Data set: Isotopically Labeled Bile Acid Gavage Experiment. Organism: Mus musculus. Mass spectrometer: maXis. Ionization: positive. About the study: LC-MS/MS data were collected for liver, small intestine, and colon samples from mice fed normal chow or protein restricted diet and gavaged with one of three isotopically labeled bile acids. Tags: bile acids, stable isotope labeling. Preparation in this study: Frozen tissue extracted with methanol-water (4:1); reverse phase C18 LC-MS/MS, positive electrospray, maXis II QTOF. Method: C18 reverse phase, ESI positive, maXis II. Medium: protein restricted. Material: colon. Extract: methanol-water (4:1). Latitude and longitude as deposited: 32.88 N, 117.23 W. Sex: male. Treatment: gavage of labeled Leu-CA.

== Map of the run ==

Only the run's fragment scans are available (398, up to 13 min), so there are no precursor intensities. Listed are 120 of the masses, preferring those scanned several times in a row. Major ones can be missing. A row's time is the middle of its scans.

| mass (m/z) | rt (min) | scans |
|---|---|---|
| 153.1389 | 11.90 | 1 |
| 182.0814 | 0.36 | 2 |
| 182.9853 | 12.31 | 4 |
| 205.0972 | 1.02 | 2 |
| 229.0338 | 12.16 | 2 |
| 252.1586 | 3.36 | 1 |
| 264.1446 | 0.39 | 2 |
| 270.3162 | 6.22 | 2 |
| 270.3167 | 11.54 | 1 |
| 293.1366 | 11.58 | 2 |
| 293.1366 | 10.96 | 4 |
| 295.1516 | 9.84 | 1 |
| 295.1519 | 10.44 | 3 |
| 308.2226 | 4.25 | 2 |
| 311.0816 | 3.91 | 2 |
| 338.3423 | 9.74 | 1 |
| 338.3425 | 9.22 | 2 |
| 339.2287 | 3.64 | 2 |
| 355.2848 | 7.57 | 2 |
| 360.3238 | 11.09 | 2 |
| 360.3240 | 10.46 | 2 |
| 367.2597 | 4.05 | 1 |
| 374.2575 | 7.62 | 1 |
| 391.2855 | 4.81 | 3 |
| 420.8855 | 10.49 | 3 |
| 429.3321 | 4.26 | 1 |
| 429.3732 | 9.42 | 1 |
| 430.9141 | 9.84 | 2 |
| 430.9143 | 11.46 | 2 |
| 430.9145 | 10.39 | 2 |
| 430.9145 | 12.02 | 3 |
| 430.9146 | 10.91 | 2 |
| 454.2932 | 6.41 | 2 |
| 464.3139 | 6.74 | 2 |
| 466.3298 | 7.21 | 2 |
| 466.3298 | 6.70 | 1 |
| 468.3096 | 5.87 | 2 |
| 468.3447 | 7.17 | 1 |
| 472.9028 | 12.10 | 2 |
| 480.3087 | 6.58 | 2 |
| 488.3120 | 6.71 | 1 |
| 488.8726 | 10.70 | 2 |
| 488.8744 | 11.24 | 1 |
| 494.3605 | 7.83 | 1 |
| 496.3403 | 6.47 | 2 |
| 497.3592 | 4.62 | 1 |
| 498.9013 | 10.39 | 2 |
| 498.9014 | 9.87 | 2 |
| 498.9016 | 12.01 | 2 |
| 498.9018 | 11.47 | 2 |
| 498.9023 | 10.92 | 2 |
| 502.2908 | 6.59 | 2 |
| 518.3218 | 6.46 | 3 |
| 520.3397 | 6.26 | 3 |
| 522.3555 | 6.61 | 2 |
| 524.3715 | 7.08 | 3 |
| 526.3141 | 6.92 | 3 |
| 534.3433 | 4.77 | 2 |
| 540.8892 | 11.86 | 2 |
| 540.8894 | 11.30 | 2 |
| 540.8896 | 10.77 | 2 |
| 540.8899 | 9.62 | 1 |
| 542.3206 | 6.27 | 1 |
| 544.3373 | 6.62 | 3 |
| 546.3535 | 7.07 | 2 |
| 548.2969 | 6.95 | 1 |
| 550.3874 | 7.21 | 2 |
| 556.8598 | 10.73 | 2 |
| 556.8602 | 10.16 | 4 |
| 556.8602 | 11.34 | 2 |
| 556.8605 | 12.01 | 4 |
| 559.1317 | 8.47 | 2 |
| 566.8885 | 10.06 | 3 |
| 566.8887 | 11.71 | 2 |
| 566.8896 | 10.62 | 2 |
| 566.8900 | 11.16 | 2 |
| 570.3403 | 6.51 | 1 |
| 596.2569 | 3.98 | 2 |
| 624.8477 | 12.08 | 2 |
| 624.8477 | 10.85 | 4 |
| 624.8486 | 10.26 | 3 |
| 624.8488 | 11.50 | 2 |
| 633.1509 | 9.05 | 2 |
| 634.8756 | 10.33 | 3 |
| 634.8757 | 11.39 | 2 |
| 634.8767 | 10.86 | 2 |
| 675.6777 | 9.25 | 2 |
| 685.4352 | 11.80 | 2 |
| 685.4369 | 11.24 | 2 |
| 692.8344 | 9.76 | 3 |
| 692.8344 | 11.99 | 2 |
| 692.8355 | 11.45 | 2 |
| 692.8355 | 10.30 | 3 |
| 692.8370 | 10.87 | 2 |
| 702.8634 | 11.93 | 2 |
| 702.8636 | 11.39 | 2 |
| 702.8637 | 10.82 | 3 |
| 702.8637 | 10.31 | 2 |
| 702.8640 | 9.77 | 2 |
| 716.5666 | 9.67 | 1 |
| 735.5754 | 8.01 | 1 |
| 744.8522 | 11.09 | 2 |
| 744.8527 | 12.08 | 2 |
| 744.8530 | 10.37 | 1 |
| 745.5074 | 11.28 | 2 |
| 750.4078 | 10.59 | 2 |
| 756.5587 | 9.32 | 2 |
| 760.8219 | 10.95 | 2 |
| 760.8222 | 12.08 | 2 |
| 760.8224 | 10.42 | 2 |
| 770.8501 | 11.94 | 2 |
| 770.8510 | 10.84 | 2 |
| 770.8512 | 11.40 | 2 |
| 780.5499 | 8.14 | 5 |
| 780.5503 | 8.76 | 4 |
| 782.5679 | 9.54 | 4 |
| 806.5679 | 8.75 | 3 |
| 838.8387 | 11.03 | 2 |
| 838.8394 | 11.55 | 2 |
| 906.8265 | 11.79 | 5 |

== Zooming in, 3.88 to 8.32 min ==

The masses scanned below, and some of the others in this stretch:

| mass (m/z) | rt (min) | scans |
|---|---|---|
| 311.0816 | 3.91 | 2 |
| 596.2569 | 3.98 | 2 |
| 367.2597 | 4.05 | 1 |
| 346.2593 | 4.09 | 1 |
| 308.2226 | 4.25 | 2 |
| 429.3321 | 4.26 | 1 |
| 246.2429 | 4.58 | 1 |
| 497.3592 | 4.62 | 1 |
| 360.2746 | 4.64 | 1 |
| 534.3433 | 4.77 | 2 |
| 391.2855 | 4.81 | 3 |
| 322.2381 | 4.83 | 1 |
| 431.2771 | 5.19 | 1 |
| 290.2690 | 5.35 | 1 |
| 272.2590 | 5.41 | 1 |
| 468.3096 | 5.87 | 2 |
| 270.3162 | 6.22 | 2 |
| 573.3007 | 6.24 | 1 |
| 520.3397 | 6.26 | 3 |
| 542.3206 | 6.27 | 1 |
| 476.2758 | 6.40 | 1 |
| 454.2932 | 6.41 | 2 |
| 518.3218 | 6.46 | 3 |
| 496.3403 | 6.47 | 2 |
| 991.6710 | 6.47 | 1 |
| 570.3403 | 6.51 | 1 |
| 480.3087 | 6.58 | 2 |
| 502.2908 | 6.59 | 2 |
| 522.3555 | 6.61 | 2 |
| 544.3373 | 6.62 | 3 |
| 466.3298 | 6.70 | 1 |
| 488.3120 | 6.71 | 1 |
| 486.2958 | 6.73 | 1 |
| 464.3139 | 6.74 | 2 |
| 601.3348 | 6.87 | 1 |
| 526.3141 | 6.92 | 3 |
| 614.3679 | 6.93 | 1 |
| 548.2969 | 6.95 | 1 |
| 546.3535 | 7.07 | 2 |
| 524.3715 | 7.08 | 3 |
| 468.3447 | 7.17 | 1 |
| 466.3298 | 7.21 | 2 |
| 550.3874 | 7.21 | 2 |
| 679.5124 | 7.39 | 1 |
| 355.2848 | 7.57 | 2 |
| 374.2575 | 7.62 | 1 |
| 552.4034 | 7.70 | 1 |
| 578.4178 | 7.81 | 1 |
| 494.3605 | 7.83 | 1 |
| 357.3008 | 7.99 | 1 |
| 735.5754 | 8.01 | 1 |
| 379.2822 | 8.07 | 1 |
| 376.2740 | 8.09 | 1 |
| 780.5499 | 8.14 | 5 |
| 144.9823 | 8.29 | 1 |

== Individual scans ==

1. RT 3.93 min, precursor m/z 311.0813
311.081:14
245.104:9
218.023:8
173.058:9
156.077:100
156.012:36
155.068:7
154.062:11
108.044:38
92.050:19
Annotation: [M+H]+ of C12H14N4O4S, probably Sulfadimethoxine, COc1cc(NS(=O)(=O)c2ccc(N)cc2)nc(OC)n1. Likely class: Benzene and substituted derivatives.
Structure candidates for C12H14N4O4S [M+H]+, most likely first: 79% Sulfadimethoxine, COc1cc(NS(=O)(=O)c2ccc(N)cc2)nc(OC)n1; 9% sulphamoprine, COc1cc(OC)nc(NS(=O)(=O)c2ccc(N)cc2)n1; 5% Sulfadoxine, COc1ncnc(NS(=O)(=O)c2ccc(N)cc2)c1OC; 7% not listed
Fragment ions: 311.081 = precursor; 245.104 = C12H13N4O2+ (H2O2S lost); 218.023 = C6H8N3O4S+ (piece *S(=O)(=O)Nc1cc(OC)nc(OC)n1); 156.077 = C6H10N3O2+ (piece *Nc1cc(OC)nc(OC)n1); 156.012 = C6H6NO2S+ (piece *S(=O)(=O)c1ccc(N)cc1); 154.062 = C6H8N3O2+ (piece *Nc1cc(OC)nc(OC)n1); 108.044 = C6H6NO+; 92.050 = C6H6N+ (piece *c1ccc(N)cc1)

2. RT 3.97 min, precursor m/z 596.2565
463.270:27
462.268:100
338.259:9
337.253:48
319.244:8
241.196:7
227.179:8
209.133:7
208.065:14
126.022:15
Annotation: [M+H]+ of C26H45NO10S2; a weak lead is 3-Sulfocholyltaurine, CC(CCC(=O)NCCS(=O)(=O)O)C1CCC2C3C(O)CC4CC(OS(=O)(=O)O)CCC4(C)C3CC(O)C12C or something close to it. Likely class: Steroids and steroid derivatives.
Structure candidates for C26H45NO10S2 [M+H]+, most likely first: 40% 3-Sulfocholyltaurine, CC(CCC(=O)NCCS(=O)(=O)O)C1CCC2C3C(O)CC4CC(OS(=O)(=O)O)CCC4(C)C3CC(O)C12C; 13% CC(CCC(=O)NCCS(=O)(=O)O)C1CCC2C3C(OS(=O)(=O)O)CC4CC(O)CCC4(C)C3CC(O)C12C; 6% CC(CCC(=O)NCCS(=O)(=O)O)C1CCC2C3C(OS(=O)(=O)O)C(O)C4CC(O)CCC4(C)C3CCC12C; 41% not listed
Fragment ions: 462.268 = C22H40NO9+; 337.253 = C24H33O+; 241.196 = C18H25+; 227.179 = C17H23+; 209.133 = C16H17+; 208.065 = C7H14NO4S+; 126.022 = C2H8NO3S+

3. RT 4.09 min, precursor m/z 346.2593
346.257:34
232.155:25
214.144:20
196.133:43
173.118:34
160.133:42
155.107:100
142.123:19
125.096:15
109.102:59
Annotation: C18H36NO5+; most likely C18H35NO5 as [M+H]+. No structure assigned.
Fragment ions: 346.257 = precursor; 232.155 = C11H22NO4+; 214.144 = C11H20NO3+; 173.118 = C9H17O3+; 160.133 = C8H18NO2+; 155.107 = C9H15O2+; 142.123 = C8H16NO+; 125.096 = C8H13O+; 109.102 = C8H13+

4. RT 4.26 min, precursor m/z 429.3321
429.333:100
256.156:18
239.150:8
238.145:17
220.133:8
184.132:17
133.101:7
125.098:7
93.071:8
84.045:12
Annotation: Fragments with one fitting formula: 133.101 C10H13+, 93.071 C7H9+. No formula scored well. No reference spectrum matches.

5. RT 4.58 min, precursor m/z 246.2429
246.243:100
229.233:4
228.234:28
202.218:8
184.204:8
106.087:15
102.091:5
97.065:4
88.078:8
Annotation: The ion is C14H32NO2+. A better scan would help confirm this.

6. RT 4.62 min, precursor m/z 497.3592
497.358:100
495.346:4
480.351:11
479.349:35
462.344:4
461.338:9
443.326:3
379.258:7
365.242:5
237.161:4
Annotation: Ion formula probably C27H49N2O6+.
Fragment ions: 497.358 = precursor; 479.349 = C27H47N2O5+ (H2O lost); 461.338 = C27H45N2O4+ (2 H2O lost); 443.326 = C27H43N2O3+ (3 H2O lost); 365.242 = C20H33N2O4+

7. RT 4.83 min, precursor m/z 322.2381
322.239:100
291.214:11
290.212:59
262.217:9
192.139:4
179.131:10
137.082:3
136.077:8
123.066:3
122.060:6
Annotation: [M+H]+ of C19H31NO3; a weak lead is methyl 12-(5-hydroxy-6-methyl-2-pyridinyl)dodecanoate, COC(=O)CCCCCCCCCCCc1ccc(O)c(C)n1 or something close to it.
Structure candidates for C19H31NO3 [M+H]+, most likely first: 27% methyl 12-(5-hydroxy-6-methyl-2-pyridinyl)dodecanoate, COC(=O)CCCCCCCCCCCc1ccc(O)c(C)n1; 73% not listed
Fragment ions: 322.239 = precursor; 290.212 = C18H28NO2+ (CH4O lost); 262.217 = C17H28NO+ (C2H4O2 lost); 192.139 = C12H18NO+; 179.131 = C11H17NO+•; 136.077 = C8H10NO+; 122.060 = C7H8NO+

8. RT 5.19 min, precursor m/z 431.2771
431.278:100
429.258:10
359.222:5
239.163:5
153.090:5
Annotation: Ion formula probably C24H40NaO5+.

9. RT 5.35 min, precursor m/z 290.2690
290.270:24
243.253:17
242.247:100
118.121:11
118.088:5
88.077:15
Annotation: Ion formula probably C16H36NO3+.
Structure candidates for C16H36NO3 [M]+, most likely first: 43% dodecyl-hydroxy-bis(2-hydroxyethyl)azanium, CCCCCCCCCCCC[N+](O)(CCO)CCO; 57% not listed
Fragment ions: 290.270 = precursor; 242.247 = C15H32NO+ (CH4O2 lost); 88.077 = C4H10NO+

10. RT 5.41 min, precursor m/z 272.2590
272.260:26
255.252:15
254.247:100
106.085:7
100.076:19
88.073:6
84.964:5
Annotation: C16H34NO2+; most likely C16H33NO2 as [M+H]+. No structure assigned.
Structure candidates for C16H33NO2 [M+H]+, most likely first: 11% CCCCCCCCCCCCN1CCOC(O)C1 (in silico); 89% not listed
Fragment ions: 272.260 = precursor; 254.247 = C16H32NO+ (H2O lost); 100.076 = C5H10NO+

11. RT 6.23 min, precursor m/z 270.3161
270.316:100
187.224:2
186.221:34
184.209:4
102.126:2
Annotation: The ion is C18H40N+. Likely class: Organonitrogen compounds. A better scan would help confirm this.
Fragment ions: 270.316 = precursor; 186.221 = C12H28N+ (C6H12 lost)

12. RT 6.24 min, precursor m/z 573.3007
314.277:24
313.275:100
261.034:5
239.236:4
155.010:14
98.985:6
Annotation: Probably LPI 16:0, C25H49O12P, as [M+H]+.
Fragment ions: 313.275 = C19H37O3+; 155.010 = C3H8O5P+; 98.985 = H4O4P+

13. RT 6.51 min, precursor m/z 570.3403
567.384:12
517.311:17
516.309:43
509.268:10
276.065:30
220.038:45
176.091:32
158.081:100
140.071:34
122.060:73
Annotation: Mass differences fit 3 H2O to 516.309. No formula scored well. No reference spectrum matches.

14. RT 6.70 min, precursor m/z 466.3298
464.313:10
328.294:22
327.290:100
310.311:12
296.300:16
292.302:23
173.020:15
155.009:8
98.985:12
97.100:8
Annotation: Probably LPE O-18:1, C23H48NO6P, as [M+H]+. A better scan would help confirm this.
Fragment ions: 327.290 = C20H39O3+; 310.311 = C20H40NO+; 292.302 = C20H38N+; 173.020 = C3H10O6P+; 98.985 = H4O4P+

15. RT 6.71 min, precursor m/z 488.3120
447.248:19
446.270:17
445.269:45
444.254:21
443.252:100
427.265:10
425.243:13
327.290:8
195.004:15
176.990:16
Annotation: Elutes with scan 14, and together they fit one molecule, C23H48NO6P, as [M+H]+ there and [M+Na]+ here. Probably LPE O-18:1, C23H48NO6P, as [M+Na]+. Another ion of the same compound would help confirm this.
Fragment ions: 445.269 = C21H43NaO6P+ (C2H5N lost); 443.252 = C21H41NaO6P+ (C2H7N lost); 327.290 = C20H39O3+

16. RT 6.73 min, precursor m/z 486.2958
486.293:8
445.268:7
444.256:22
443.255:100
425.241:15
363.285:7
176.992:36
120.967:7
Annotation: Probably LPE O-18:2, C23H46NO6P, as [M+Na]+.
Fragment ions: 486.293 = precursor; 445.268 = C21H43NaO6P+ (C2H3N lost); 443.255 = C21H41NaO6P+ (C2H5N lost); 176.992 = C3H7NaO5P+

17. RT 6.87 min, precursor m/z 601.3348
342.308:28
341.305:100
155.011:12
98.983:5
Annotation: Probably LPI 18:0, C27H53O12P, as [M+H]+.
Fragment ions: 341.305 = C21H41O3+; 155.011 = C3H8O5P+

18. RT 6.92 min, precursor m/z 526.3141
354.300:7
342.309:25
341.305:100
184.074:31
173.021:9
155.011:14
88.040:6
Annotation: Tentatively the lipid LPS 18:0 (C24H48NO9P, [M+H]+).
Fragment ions: 354.300 = C21H40NO3+; 341.305 = C21H41O3+; 184.074 = C5H15NO4P+; 173.021 = C3H10O6P+; 155.011 = C3H8O5P+; 88.040 = C3H6NO2+

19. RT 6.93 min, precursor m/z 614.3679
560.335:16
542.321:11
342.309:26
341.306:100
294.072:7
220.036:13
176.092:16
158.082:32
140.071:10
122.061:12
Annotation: Mass differences fit 3 H2O to 560.335. Fragments with one fitting formula: 158.082 C7H12NO3+, 140.071 C7H10NO2+, 122.061 C7H8NO+. No formula scored well. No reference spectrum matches.

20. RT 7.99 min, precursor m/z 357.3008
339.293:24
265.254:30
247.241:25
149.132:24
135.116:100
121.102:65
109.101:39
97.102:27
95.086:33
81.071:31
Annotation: MG 18:1, C21H40O4, [M+H]+ (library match). Belongs to monoacylglycerol.
Fragment ions: 265.254 = C18H33O+ (C3H8O3 lost); 247.241 = C18H31+; 149.132 = C11H17+; 135.116 = C10H15+; 121.102 = C9H13+; 109.101 = C8H13+; 97.102 = C7H13+; 95.086 = C7H11+

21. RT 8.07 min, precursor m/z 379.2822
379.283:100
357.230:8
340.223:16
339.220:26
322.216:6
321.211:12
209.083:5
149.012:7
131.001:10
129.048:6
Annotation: Appears at about the same time as scan 20, and the two masses fit one molecule, C21H40O4, as [M+H]+ there and [M+Na]+ here. That would make the ion C21H40NaO4+.

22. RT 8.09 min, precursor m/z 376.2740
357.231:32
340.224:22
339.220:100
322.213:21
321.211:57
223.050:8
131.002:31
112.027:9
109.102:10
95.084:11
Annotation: Fragments with one fitting formula: 109.102 C8H13+. No formula scored well. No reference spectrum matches.

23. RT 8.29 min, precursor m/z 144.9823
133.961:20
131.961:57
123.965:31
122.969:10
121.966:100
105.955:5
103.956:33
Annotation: Likely inorganic or metal-containing ion.

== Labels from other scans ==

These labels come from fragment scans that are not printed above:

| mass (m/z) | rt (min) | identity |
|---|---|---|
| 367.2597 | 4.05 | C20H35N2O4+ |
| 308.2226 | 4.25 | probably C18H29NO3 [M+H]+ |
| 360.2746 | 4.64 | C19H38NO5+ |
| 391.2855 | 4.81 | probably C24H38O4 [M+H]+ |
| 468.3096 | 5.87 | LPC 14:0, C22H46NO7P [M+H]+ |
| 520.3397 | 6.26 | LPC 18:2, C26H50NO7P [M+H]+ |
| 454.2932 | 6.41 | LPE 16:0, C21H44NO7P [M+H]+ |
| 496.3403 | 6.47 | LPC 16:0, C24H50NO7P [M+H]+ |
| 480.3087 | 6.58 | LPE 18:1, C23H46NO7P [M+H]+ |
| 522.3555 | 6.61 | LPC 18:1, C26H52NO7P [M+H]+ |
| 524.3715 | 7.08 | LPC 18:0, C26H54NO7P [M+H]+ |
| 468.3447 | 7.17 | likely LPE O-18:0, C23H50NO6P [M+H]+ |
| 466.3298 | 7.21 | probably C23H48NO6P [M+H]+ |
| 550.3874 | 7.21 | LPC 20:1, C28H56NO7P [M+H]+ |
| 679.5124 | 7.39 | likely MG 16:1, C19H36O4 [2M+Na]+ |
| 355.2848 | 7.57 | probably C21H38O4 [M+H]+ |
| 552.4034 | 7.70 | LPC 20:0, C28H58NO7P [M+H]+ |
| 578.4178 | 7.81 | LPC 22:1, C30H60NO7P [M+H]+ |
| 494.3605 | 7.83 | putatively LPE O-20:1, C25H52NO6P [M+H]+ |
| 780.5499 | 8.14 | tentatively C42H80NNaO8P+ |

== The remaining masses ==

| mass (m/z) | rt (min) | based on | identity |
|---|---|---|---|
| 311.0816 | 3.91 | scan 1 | likely Sulfadimethoxine, C12H14N4O4S [M+H]+, often an added standard |
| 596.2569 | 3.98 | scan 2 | tentatively 3-Sulfocholyltaurine or an isomer, C26H45NO10S2 [M+H]+ |
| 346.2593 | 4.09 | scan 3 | probably C18H35NO5 [M+H]+ |
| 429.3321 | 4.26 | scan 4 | unlabelled |
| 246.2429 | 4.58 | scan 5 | probably C14H32NO2+ |
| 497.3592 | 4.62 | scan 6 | tentatively C27H49N2O6+ |
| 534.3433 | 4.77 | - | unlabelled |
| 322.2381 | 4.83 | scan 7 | tentatively methyl 12-(5-hydroxy-6-methyl-2-pyridinyl)dodecanoate or an isomer, C19H31NO3 [M+H]+ |
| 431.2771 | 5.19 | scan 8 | tentatively C24H40NaO5+ |
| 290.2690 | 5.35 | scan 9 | tentatively C16H36NO3+ |
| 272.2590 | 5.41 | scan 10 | probably C16H33NO2 [M+H]+ |
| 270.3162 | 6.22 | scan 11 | probably C18H40N+ |
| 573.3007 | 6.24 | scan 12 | likely LPI 16:0, C25H49O12P [M+H]+ |
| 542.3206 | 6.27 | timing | probably [M+Na]+ of the molecule that gives 520.3397 (LPC 18:2) |
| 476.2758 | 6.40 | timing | probably [M+Na]+ of the molecule that gives 454.2932 (LPE 16:0) |
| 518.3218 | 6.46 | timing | probably [M+Na]+ of the molecule that gives 496.3403 (LPC 16:0) |
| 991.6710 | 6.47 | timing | probably [2M+H]+ of the molecule that gives 496.3403 (LPC 16:0) |
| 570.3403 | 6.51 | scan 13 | unlabelled |
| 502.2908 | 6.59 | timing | probably [M+Na]+ of the molecule that gives 480.3087 (LPE 18:1) |
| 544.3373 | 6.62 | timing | probably [M+Na]+ of the molecule that gives 522.3555 (LPC 18:1) |
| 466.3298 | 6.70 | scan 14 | likely LPE O-18:1, C23H48NO6P [M+H]+ |
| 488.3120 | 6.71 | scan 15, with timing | probably [M+Na]+ of the molecule that gives 466.3298 (likely LPE O-18:1) |
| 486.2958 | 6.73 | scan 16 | likely LPE O-18:2, C23H46NO6P [M+Na]+ |
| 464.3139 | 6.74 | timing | probably [M+H]+ of the molecule that gives 486.2958 (likely LPE O-18:2) |
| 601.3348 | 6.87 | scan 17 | likely LPI 18:0, C27H53O12P [M+H]+ |
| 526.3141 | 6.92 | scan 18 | tentatively LPS 18:0, C24H48NO9P [M+H]+ |
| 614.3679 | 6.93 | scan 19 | unlabelled |
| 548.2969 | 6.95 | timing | probably [M+Na]+ of the molecule that gives 526.3141 (tentatively LPS 18:0) |
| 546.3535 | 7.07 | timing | probably [M+Na]+ of the molecule that gives 524.3715 (LPC 18:0) |
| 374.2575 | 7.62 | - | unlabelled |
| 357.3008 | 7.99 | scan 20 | putatively MG 18:1, C21H40O4 [M+H]+ |
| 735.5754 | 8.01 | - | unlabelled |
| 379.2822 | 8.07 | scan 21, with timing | probably [M+Na]+ of the molecule that gives 357.3008 (putatively MG 18:1) |
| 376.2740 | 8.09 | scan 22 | unlabelled |
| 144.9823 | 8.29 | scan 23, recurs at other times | probably an inorganic or metal-containing ion (perhaps background, or a peak's tail) |

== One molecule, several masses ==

- At 6.26 min, 2 masses probably come from one molecule, LPC 18:2 (C26H50NO7P): 520.3397 [M+H]+ and 542.3206 [M+Na]+.
- At 6.41 min, 2 masses probably come from one molecule, LPE 16:0 (C21H44NO7P): 454.2932 [M+H]+ and 476.2758 [M+Na]+.
- At 6.47 min, 3 masses probably come from one molecule, LPC 16:0 (C24H50NO7P): 496.3403 [M+H]+, 518.3218 [M+Na]+ and 991.6710 [2M+H]+.
- At 6.58 min, 2 masses probably come from one molecule, LPE 18:1 (C23H46NO7P): 480.3087 [M+H]+ and 502.2908 [M+Na]+.
- At 6.61 min, 2 masses probably come from one molecule, LPC 18:1 (C26H52NO7P): 522.3555 [M+H]+ and 544.3373 [M+Na]+.
- At 6.70 min, 2 masses probably come from one molecule, likely LPE O-18:1 (C23H48NO6P): 466.3298 [M+H]+ and 488.3120 [M+Na]+.
- At 6.73 min, 2 masses probably come from one molecule, likely LPE O-18:2 (C23H46NO6P): 486.2958 [M+Na]+ and 464.3139 [M+H]+.
- At 6.92 min, 2 masses probably come from one molecule, tentatively LPS 18:0 (C24H48NO9P): 526.3141 [M+H]+ and 548.2969 [M+Na]+.
- At 7.08 min, 2 masses probably come from one molecule, LPC 18:0 (C26H54NO7P): 524.3715 [M+H]+ and 546.3535 [M+Na]+.
- At 7.99 min, 2 masses probably come from one molecule, putatively MG 18:1 (C21H40O4): 357.3008 [M+H]+ and 379.2822 [M+Na]+.